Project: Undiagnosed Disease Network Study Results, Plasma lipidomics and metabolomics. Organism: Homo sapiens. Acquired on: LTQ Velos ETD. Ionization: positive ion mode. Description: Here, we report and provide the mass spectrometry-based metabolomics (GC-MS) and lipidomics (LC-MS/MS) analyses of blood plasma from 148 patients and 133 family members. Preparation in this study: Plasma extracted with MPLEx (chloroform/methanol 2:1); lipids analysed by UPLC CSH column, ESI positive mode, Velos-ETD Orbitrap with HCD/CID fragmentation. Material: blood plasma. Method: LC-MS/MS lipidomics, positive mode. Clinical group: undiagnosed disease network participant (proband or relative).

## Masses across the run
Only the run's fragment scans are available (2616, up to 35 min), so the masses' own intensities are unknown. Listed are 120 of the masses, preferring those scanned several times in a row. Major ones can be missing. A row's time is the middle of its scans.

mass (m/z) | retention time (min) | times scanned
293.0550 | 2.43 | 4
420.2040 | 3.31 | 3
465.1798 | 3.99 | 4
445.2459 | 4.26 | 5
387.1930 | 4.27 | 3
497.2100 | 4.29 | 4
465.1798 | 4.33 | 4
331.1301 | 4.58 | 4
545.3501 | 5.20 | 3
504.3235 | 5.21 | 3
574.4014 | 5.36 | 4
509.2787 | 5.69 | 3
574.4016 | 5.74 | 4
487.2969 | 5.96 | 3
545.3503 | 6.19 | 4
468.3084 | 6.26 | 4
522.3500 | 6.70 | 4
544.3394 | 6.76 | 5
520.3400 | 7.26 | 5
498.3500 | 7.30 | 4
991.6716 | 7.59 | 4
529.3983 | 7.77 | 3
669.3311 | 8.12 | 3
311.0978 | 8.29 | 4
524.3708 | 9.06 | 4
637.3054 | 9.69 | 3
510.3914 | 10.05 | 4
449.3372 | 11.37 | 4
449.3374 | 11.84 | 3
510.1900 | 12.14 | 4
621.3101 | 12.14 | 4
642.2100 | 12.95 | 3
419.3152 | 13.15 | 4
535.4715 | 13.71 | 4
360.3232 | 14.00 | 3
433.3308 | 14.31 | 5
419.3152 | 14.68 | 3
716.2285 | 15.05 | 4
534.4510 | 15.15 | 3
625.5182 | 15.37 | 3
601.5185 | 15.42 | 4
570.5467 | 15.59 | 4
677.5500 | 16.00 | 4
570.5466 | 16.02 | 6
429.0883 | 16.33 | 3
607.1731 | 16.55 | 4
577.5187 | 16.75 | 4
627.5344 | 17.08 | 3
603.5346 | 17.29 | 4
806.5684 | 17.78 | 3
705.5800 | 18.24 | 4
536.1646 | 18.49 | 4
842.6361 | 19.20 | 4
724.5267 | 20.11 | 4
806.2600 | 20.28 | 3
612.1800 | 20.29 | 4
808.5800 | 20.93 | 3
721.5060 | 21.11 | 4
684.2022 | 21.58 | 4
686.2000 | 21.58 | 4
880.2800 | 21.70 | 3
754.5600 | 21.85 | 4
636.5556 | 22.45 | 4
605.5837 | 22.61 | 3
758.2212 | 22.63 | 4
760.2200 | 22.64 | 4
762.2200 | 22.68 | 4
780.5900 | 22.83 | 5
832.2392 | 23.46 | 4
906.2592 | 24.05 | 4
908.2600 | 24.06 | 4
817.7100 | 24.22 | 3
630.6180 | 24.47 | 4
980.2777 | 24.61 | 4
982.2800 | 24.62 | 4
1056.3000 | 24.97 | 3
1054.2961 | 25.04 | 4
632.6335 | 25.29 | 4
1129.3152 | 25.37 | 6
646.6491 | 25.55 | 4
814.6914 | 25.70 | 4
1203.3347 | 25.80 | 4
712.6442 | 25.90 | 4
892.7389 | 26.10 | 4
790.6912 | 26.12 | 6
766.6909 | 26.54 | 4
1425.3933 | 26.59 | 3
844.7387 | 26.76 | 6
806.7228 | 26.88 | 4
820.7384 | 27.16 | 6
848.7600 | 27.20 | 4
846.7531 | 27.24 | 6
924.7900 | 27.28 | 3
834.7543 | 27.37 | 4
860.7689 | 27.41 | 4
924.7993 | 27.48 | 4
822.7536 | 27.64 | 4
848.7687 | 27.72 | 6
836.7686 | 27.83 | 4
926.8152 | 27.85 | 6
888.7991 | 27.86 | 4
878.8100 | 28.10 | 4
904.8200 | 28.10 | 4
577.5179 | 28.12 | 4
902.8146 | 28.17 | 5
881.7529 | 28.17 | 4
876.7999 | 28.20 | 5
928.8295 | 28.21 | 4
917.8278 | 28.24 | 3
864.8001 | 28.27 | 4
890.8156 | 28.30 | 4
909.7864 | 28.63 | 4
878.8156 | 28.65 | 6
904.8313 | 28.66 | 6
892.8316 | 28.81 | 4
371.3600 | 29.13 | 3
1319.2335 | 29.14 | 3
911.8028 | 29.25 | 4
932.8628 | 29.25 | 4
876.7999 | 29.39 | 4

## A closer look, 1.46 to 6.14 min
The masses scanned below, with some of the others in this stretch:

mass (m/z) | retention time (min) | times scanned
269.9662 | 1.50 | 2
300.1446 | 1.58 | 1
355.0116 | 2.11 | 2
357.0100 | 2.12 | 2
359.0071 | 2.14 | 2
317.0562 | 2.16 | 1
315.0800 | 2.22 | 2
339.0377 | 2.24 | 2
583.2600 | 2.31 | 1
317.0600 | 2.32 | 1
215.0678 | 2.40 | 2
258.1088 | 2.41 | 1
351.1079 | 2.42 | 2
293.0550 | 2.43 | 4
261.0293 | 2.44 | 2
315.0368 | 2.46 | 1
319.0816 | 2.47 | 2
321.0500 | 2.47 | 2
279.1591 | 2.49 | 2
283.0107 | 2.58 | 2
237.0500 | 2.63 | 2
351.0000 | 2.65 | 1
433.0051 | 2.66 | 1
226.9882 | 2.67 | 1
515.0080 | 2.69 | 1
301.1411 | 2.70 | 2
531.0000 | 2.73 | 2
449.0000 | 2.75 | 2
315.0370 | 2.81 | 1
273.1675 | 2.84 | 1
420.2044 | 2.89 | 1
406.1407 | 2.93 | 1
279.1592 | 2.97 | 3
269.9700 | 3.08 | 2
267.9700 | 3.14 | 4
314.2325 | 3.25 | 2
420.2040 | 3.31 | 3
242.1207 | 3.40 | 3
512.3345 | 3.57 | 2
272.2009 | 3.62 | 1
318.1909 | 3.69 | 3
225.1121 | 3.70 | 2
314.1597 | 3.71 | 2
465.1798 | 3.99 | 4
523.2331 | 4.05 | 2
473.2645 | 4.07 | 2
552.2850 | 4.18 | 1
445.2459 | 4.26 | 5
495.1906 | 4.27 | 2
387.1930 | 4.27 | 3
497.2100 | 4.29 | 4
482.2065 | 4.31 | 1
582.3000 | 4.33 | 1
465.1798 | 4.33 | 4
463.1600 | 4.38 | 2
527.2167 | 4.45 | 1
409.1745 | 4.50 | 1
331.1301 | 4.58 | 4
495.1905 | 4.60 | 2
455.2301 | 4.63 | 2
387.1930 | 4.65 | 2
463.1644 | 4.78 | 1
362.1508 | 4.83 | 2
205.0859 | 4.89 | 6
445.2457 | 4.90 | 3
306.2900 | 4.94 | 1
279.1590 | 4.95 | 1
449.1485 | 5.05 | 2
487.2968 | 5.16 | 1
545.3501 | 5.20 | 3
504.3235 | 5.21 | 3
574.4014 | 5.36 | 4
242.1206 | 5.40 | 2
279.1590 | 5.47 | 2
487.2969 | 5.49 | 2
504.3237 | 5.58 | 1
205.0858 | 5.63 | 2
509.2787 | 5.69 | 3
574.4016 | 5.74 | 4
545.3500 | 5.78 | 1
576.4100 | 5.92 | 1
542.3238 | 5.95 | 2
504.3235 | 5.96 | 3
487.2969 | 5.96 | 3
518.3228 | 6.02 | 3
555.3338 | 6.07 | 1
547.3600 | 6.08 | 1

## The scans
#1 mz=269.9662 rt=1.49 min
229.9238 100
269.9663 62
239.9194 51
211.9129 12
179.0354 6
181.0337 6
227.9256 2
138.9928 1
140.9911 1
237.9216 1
Likely inorganic or metal-containing ion.

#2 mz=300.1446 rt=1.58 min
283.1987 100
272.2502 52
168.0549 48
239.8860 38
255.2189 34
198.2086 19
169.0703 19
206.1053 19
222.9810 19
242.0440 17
No confident formula. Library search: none.

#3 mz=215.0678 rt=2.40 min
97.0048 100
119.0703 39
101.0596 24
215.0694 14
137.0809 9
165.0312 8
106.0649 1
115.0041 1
Ion formula probably C6H16O6P+.
Peak assignments:
- 215.0694: precursor
- 165.0312: C5H10O4P+
- 119.0703: C5H11O3+ loss of CH5O3P
- 101.0596: C5H9O2+
- 97.0048: CH6O3P+

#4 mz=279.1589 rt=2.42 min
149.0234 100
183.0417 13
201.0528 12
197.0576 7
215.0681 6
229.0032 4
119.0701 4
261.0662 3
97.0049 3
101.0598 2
Likely formula C16H22O4 ([M+H]+, ion C16H23O4+). Class: Benzene and substituted derivatives.
Structure candidates for C16H22O4 [M+H]+, most likely first:
- Diisobutyl phthalate, CC(C)COC(=O)c1ccccc1C(=O)OCC(C)C (9%)
- Octyl hydrogen phthalate, CCCCCCCCOC(=O)c1ccccc1C(=O)O (7%)
- Dibutyl phthalate, CCCCOC(=O)c1ccccc1C(=O)OCCCC (6%)
- 2-Methyl butyl propyl phthalate, CCCOC(=O)c1ccccc1C(=O)OCC(C)CC (4%)
- not listed (74%)
Peak assignments:
- 149.0234: C8H5O3+

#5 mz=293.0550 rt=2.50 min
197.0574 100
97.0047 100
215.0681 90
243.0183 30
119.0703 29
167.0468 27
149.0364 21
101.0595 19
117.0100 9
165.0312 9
Likely inorganic or metal-containing ion. This scan alone may not settle the call.

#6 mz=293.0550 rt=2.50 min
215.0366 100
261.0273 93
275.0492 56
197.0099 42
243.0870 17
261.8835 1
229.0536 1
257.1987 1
Likely inorganic or metal-containing ion. This scan alone may not settle the call.

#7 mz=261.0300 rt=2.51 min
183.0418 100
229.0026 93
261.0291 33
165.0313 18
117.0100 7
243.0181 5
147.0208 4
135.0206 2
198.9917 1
Likely metal adduct ion.

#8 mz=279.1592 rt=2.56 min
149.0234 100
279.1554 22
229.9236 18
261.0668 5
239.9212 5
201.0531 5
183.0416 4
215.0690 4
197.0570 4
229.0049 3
Likely formula C16H22O4 ([M+H]+, ion C16H23O4+). This scan alone may not settle the call.
Structure candidates for C16H22O4 [M+H]+, most likely first:
- Diisobutyl phthalate, CC(C)COC(=O)c1ccccc1C(=O)OCC(C)C (14%)
- Octyl hydrogen phthalate, CCCCCCCCOC(=O)c1ccccc1C(=O)O (5%)
- Dibutyl phthalate, CCCCOC(=O)c1ccccc1C(=O)OCCCC (5%)
- not listed (76%)
Peak assignments:
- 149.0234: C8H5O3+

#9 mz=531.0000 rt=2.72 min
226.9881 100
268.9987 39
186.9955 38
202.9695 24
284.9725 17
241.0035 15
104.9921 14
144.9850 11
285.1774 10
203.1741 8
Likely inorganic or metal-containing ion. This scan alone may not settle the call.

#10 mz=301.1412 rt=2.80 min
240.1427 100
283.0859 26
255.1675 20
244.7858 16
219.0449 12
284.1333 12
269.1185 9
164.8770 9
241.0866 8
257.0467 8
Ion formula probably C16H22NaO4+. This scan alone may not settle the call. Some main peaks are unassigned, so the spectrum may be mixed.

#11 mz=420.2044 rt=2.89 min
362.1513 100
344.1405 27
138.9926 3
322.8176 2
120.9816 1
Tentative formulas, best first: C22H31ClN3O3+ 0.19. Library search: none.

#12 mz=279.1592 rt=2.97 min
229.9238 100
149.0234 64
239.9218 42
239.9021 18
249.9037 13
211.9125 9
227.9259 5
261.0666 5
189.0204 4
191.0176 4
Ion formula probably C16H23O4+. Some main peaks are unassigned, so the spectrum may be mixed.

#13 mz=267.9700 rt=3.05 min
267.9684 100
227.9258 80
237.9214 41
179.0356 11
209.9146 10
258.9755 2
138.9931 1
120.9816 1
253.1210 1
Likely inorganic or metal-containing ion.

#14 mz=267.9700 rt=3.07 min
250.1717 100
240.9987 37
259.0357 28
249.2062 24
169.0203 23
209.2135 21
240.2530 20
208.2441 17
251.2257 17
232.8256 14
Likely inorganic or metal-containing ion. This scan alone may not settle the call.

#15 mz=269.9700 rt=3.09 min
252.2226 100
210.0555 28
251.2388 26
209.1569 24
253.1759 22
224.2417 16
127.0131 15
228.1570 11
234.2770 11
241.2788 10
Likely inorganic or metal-containing ion. This scan alone may not settle the call.

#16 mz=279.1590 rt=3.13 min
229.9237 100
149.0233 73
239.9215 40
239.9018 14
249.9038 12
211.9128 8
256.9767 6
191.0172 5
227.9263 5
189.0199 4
Ion formula probably C16H23O4+. Some main peaks are unassigned, so the spectrum may be mixed.

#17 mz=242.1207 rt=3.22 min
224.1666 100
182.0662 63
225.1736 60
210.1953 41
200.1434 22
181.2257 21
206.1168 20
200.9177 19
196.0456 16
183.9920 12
Ion formula probably C12H20NO2S+. This scan alone may not settle the call. Some main peaks are unassigned, so the spectrum may be mixed.

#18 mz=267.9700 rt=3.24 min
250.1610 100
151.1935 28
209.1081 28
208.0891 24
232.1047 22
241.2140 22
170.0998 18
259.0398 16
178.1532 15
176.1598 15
Likely inorganic or metal-containing ion. This scan alone may not settle the call.

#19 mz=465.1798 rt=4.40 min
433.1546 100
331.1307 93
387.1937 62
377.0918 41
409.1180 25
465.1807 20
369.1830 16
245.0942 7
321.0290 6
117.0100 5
Mass differences fit CH4O to 433.1546, C4H8 to 409.1180. Tentative formulas, best first: C20H35O8P2+ 0.66. The first would be C20H34O8P2 as [M+H]+. Under C20H35O8P2+: fragments: 433.1546 C19H31O7P2+, 409.1180 C16H27O8P2+, 377.0918 C15H23O7P2+, 369.1830 C19H30O5P+, 321.0290 C11H15O7P2+, 245.0942 C11H18O4P+. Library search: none.

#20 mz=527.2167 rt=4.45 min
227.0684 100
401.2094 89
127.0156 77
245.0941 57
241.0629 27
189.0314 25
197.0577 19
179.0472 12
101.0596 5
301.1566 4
Likely formula C22H40O10P2 ([M+H]+, ion C22H41O10P2+).
Structure candidates for C22H40O10P2 [M+H]+, most likely first:
- COP(=O)(OC)OCC(CO)(CO)COP(=O)(OC)Oc1ccc(C(C)(C)C)cc1C(C)(C)C (in silico) (14%)
- not listed (86%)
Peak assignments:
- 401.2094: C20H34O6P+
- 245.0941: C11H18O4P+
- 241.0629: C11H14O4P+
- 227.0684: C7H16O6P+
- 197.0577: C6H14O5P+
- 189.0314: C7H10O4P+
- 179.0472: C6H12O4P+
- 127.0156: C2H8O4P+
- 101.0596: C5H9O2+

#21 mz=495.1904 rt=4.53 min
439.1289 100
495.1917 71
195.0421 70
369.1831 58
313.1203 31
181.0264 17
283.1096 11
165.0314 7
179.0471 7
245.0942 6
Mass differences fit C4H8 to 439.1289. Tentative formulas, best first: C21H37O9P2+ 0.83. The first would be C21H36O9P2 as [M+H]+. Under C21H37O9P2+: fragment formulas: 439.1289 C17H29O9P2+, 369.1831 C19H30O5P+, 313.1203 C15H22O5P+, 283.1096 C14H20O4P+, 245.0942 C11H18O4P+, 195.0421 C6H12O5P+, 181.0264 C5H10O5P+, 179.0471 C6H12O4P+, 165.0314 C5H10O4P+. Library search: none.

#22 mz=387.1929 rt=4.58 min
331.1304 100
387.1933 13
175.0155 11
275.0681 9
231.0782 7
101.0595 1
Mass differences fit C4H8 to 331.1304. Tentative formulas, best first: C19H32O6P+ 0.50. Under C19H32O6P+: assigned product ions: 331.1304 C15H24O6P+, 275.0681 C11H16O6P+, 231.0782 C10H16O4P+, 175.0155 C6H8O4P+. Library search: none.

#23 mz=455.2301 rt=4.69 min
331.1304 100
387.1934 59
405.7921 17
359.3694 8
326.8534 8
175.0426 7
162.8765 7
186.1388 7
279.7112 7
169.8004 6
Ion formula probably C25H27N8O+. This scan alone may not settle the call.
Peak assignments:
- 387.1934: C22H23N6O+ loss of C3H4N2
- 331.1304: C18H15N6O+

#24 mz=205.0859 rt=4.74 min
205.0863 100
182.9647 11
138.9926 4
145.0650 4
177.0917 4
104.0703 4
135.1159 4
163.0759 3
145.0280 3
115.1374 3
Ion formula probably C12H13O3+. This scan alone may not settle the call.

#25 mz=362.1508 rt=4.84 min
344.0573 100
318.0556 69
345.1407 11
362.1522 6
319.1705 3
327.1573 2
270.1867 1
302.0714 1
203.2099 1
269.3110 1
Ion formula probably C18H21FN3O4+. Some main peaks are unassigned, so the spectrum may be mixed.

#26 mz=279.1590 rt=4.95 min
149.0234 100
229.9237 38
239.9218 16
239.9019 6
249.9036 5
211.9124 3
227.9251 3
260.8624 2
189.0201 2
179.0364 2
[M+H]+ of C16H22O4; probably Dibutyl phthalate, CCCCOC(=O)c1ccccc1C(=O)OCCCC or a near isomer.
Peak assignments:
- 149.0234: C8H5O3+

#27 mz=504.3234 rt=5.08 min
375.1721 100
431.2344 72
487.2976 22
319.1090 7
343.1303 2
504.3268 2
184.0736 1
Ion formula probably C29H47NO4P+.
Structure candidates for C29H43O4P [M+NH4]+, most likely first:
- CC(C)(C)c1cc2c(c(C(C)(C)C)c1)OP(=O)(O)Oc1c(cc(C(C)(C)C)cc1C(C)(C)C)C2 (47%)
- not listed (53%)
Peak assignments:
- 504.3268: precursor
- 487.2976: C29H44O4P+ loss of NH3
- 431.2344: C25H36O4P+ loss of C4H11N
- 375.1721: C21H28O4P+
- 319.1090: C17H20O4P+

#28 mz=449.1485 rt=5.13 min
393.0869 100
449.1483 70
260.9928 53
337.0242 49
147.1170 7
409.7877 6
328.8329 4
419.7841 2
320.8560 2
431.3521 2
Mass differences fit C4H8 to 393.0869. Low-mass fragments fit 147.1170 C11H15+. Tentative formulas, best first: C20H25N4O6S+ 0.30. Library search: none.

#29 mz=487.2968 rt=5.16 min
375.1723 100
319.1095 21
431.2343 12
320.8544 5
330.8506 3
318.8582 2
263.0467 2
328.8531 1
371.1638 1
Tentatively CC(C)(C)c1cc2c(c(C(C)(C)C)c1)OP(=O)(O)Oc1c(cc(C(C)(C)C)cc1C(C)(C)C)C2 (C29H43O4P, [M+H]+). Class: Organic phosphoric acids and derivatives.
Structure candidates for C29H43O4P [M+H]+, most likely first:
- CC(C)(C)c1cc2c(c(C(C)(C)C)c1)OP(=O)(O)Oc1c(cc(C(C)(C)C)cc1C(C)(C)C)C2 (52%)
- not listed (48%)
Peak assignments:
- 431.2343: C25H36O4P+ loss of C4H8
- 375.1723: C21H28O4P+
- 319.1095: C17H20O4P+

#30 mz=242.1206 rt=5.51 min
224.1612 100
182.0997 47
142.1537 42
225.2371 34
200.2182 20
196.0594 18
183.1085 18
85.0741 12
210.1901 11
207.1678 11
Ion formula probably C12H20NO2S+. Some main peaks are unassigned, so the spectrum may be mixed.

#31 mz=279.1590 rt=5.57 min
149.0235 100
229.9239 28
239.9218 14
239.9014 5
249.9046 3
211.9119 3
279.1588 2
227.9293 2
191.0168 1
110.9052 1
[M+H]+ of C16H22O4; a weak lead is Dibutyl phthalate, CCCCOC(=O)c1ccccc1C(=O)OCCCC or something close to it.
Peak assignments:
- 279.1588: precursor
- 149.0235: C8H5O3+

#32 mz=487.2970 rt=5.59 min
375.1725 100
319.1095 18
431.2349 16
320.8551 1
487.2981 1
Tentatively CC(C)(C)c1cc2c(c(C(C)(C)C)c1)OP(=O)(O)Oc1c(cc(C(C)(C)C)cc1C(C)(C)C)C2 (C29H43O4P, [M+H]+).
Structure candidates for C29H43O4P [M+H]+, most likely first:
- CC(C)(C)c1cc2c(c(C(C)(C)C)c1)OP(=O)(O)Oc1c(cc(C(C)(C)C)cc1C(C)(C)C)C2 (53%)
- CC(C)(C)c1ccc2c(C(C)(C)C)c1Cc1c(C(C)(C)C)ccc(c1C(C)(C)C)OP(=O)(O)O2 (4%)
- COP1(=O)Oc2c(cc(C(C)(C)C)cc2C(C)(C)C)-c2cc(C(C)(C)C)cc(C(C)(C)C)c2O1 (4%)
- CC(C)(C)c1cc2c(c(C(C)(C)C)c1)Cc1c(cc(C(C)(C)C)cc1C(C)(C)C)OP(=O)(O)O2 (4%)
- not listed (35%)
Peak assignments:
- 487.2981: precursor
- 431.2349: C25H36O4P+ loss of C4H8
- 375.1725: C21H28O4P+
- 319.1095: C17H20O4P+

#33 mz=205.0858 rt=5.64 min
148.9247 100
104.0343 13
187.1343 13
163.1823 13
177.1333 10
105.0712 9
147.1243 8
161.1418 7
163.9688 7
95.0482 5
Ion formula probably C12H13O3+. This scan alone may not settle the call. Some main peaks are unassigned, so the spectrum may be mixed.

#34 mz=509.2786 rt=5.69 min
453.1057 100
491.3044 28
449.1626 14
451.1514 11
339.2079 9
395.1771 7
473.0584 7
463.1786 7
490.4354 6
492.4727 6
The ion is C29H43NaO4P+. This ion alone may not settle the call. Some main peaks are unassigned, so the spectrum may be mixed.

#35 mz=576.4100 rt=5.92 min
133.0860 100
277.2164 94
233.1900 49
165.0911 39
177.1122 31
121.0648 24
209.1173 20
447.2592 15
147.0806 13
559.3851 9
Tentatively Anapoe-X-114, CC(C)(C)CC(C)(C)c1ccc(OCCOCCOCCOCCOCCOCCOCCOCCO)cc1 (C30H54O9, [M+NH4]+).
Structure candidates for C30H54O9 [M+NH4]+, most likely first:
- Anapoe-X-114, CC(C)(C)CC(C)(C)c1ccc(OCCOCCOCCOCCOCCOCCOCCOCCO)cc1 (61%)
- not listed (39%)
Peak assignments:
- 559.3851: C30H55O9+ loss of NH3
- 447.2592: C22H39O9+
- 277.2164: C18H29O2+
- 233.1900: C16H25O+
- 209.1173: C12H17O3+
- 177.1122: C8H17O4+
- 165.0911: C10H13O2+
- 147.0806: C10H11O+
- 133.0860: C6H13O3+
- 121.0648: C8H9O+

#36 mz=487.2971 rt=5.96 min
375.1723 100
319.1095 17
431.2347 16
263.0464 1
Tentatively CC(C)(C)c1cc2c(c(C(C)(C)C)c1)OP(=O)(O)Oc1c(cc(C(C)(C)C)cc1C(C)(C)C)C2 (C29H43O4P, [M+H]+).
Structure candidates for C29H43O4P [M+H]+, most likely first:
- CC(C)(C)c1cc2c(c(C(C)(C)C)c1)OP(=O)(O)Oc1c(cc(C(C)(C)C)cc1C(C)(C)C)C2 (54%)
- CC(C)(C)c1ccc2c(C(C)(C)C)c1Cc1c(C(C)(C)C)ccc(c1C(C)(C)C)OP(=O)(O)O2 (4%)
- COP1(=O)Oc2c(cc(C(C)(C)C)cc2C(C)(C)C)-c2cc(C(C)(C)C)cc(C(C)(C)C)c2O1 (4%)
- CC(C)(C)c1cc2c(c(C(C)(C)C)c1)Cc1c(cc(C(C)(C)C)cc1C(C)(C)C)OP(=O)(O)O2 (4%)
- not listed (34%)
Peak assignments:
- 431.2347: C25H36O4P+ loss of C4H8
- 375.1723: C21H28O4P+
- 319.1095: C17H20O4P+

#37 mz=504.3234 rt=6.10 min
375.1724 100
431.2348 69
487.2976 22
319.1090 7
Elutes with scan 36, and the two masses fit one molecule, C29H43O4P, as [M+H]+ there and [M+NH4]+ here. So this ion is probably C29H47NO4P+.
Structure candidates for C29H43O4P [M+NH4]+, most likely first:
- CC(C)(C)c1cc2c(c(C(C)(C)C)c1)OP(=O)(O)Oc1c(cc(C(C)(C)C)cc1C(C)(C)C)C2 (47%)
- not listed (53%)
Peak assignments:
- 487.2976: C29H44O4P+ loss of NH3
- 431.2348: C25H36O4P+ loss of C4H11N
- 375.1724: C21H28O4P+
- 319.1090: C17H20O4P+

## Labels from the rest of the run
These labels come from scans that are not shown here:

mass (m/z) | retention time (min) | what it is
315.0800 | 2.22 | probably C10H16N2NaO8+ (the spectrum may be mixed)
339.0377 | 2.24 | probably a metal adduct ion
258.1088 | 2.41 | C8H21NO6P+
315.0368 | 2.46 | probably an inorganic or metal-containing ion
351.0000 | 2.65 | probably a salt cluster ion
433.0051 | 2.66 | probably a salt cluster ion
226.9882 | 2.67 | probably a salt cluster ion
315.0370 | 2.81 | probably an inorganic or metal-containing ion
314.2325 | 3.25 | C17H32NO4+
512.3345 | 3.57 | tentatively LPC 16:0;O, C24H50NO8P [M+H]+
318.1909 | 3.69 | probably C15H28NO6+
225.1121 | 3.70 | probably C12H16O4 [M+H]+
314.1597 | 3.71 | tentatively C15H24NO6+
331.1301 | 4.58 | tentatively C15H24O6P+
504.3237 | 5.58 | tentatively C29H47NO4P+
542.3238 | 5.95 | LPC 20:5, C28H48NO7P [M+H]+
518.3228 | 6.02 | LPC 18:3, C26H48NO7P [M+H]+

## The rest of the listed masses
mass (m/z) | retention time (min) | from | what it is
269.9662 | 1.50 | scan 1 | probably an inorganic or metal-containing ion
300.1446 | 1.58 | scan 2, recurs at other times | unknown (perhaps background, or a peak's tail)
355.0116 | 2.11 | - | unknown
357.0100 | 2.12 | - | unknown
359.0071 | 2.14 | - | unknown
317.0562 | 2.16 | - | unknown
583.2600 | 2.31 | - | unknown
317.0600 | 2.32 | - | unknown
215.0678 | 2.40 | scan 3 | tentatively C6H16O6P+
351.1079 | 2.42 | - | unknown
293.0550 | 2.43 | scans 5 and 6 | probably an inorganic or metal-containing ion
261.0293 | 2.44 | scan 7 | probably a metal adduct ion
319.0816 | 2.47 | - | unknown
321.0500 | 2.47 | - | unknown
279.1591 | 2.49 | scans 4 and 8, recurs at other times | probably C16H22O4 [M+H]+ (perhaps background, or a peak's tail)
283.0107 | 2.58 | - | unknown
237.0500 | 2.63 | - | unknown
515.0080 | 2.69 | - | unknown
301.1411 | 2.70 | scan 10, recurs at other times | tentatively C16H22NaO4+ (the spectrum may be mixed) (perhaps background, or a peak's tail)
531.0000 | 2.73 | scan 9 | probably an inorganic or metal-containing ion
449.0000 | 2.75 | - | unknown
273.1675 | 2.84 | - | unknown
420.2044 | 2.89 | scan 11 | unknown
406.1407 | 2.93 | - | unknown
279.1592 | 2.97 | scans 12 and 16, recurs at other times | tentatively C16H23O4+ (the spectrum may be mixed) (perhaps background, or a peak's tail)
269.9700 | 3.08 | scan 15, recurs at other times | probably an inorganic or metal-containing ion (perhaps background, or a peak's tail)
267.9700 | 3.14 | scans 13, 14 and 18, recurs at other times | probably an inorganic or metal-containing ion (perhaps background, or a peak's tail)
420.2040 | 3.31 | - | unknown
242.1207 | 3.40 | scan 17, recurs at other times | tentatively C12H20NO2S+ (the spectrum may be mixed) (perhaps background, or a peak's tail)
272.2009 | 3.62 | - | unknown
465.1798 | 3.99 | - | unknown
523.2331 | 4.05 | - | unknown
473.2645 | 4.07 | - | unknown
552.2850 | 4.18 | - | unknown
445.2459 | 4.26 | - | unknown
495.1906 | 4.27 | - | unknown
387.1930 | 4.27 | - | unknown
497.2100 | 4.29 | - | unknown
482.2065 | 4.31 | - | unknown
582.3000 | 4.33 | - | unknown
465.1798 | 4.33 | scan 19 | unknown
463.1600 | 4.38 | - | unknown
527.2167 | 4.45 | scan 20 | probably C22H40O10P2 [M+H]+
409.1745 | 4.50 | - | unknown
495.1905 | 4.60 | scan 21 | unknown
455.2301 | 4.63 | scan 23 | tentatively C25H27N8O+
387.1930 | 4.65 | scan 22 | unknown
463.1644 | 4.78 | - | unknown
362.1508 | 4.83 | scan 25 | tentatively C18H21FN3O4+ (the spectrum may be mixed)
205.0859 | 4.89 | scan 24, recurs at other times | tentatively C12H13O3+ (perhaps background, or a peak's tail)
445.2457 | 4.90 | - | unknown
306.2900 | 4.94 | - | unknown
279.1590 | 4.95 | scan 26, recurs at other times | likely Dibutyl phthalate or an isomer, C16H22O4 [M+H]+, usually a lab contaminant (perhaps background, or a peak's tail)
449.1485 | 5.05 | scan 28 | unknown
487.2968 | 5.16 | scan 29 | tentatively CC(C)(C)c1cc2c(c(C(C)(C)C)c1)OP(=O)(O)Oc1c(cc(C(C)(C)C)cc1C(C)(C)C)C2, C29H43O4P [M+H]+, usually a lab contaminant
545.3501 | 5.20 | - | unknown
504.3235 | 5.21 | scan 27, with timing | probably [M+NH4]+ of the molecule that gives 487.2968 (C29H43O4P), usually a lab contaminant
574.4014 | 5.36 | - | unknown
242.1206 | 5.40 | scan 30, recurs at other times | tentatively C12H20NO2S+ (the spectrum may be mixed) (perhaps background, or a peak's tail)
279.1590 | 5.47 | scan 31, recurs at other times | tentatively Dibutyl phthalate or an isomer, C16H22O4 [M+H]+, usually a lab contaminant (perhaps background, or a peak's tail)
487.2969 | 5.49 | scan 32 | tentatively CC(C)(C)c1cc2c(c(C(C)(C)C)c1)OP(=O)(O)Oc1c(cc(C(C)(C)C)cc1C(C)(C)C)C2, C29H43O4P [M+H]+, usually a lab contaminant
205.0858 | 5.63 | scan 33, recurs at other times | tentatively C12H13O3+ (the spectrum may be mixed) (perhaps background, or a peak's tail)
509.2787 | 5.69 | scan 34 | probably C29H43NaO4P+ (the spectrum may be mixed)
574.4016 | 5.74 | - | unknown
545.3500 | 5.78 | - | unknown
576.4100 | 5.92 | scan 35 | tentatively Anapoe-X-114, C30H54O9 [M+NH4]+, usually a lab contaminant
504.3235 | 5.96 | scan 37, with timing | probably [M+NH4]+ of the molecule that gives 487.2969 (C29H43O4P), usually a lab contaminant
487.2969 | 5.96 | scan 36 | tentatively CC(C)(C)c1cc2c(c(C(C)(C)C)c1)OP(=O)(O)Oc1c(cc(C(C)(C)C)cc1C(C)(C)C)C2, C29H43O4P [M+H]+, usually a lab contaminant
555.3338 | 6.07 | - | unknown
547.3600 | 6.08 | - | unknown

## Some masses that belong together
- At 5.16 min, 2 masses probably come from one molecule, tentatively CC(C)(C)c1cc2c(c(C(C)(C)C)c1)OP(=O)(O)Oc1c(cc(C(C)(C)C)cc1C(C)(C)C)C2 (C29H43O4P), usually a lab contaminant: 487.2968 [M+H]+ and 504.3235 [M+NH4]+.
- At 5.96 min, 2 masses probably come from one molecule, tentatively CC(C)(C)c1cc2c(c(C(C)(C)C)c1)OP(=O)(O)Oc1c(cc(C(C)(C)C)cc1C(C)(C)C)C2 (C29H43O4P), usually a lab contaminant: 487.2969 [M+H]+ and 504.3235 [M+NH4]+.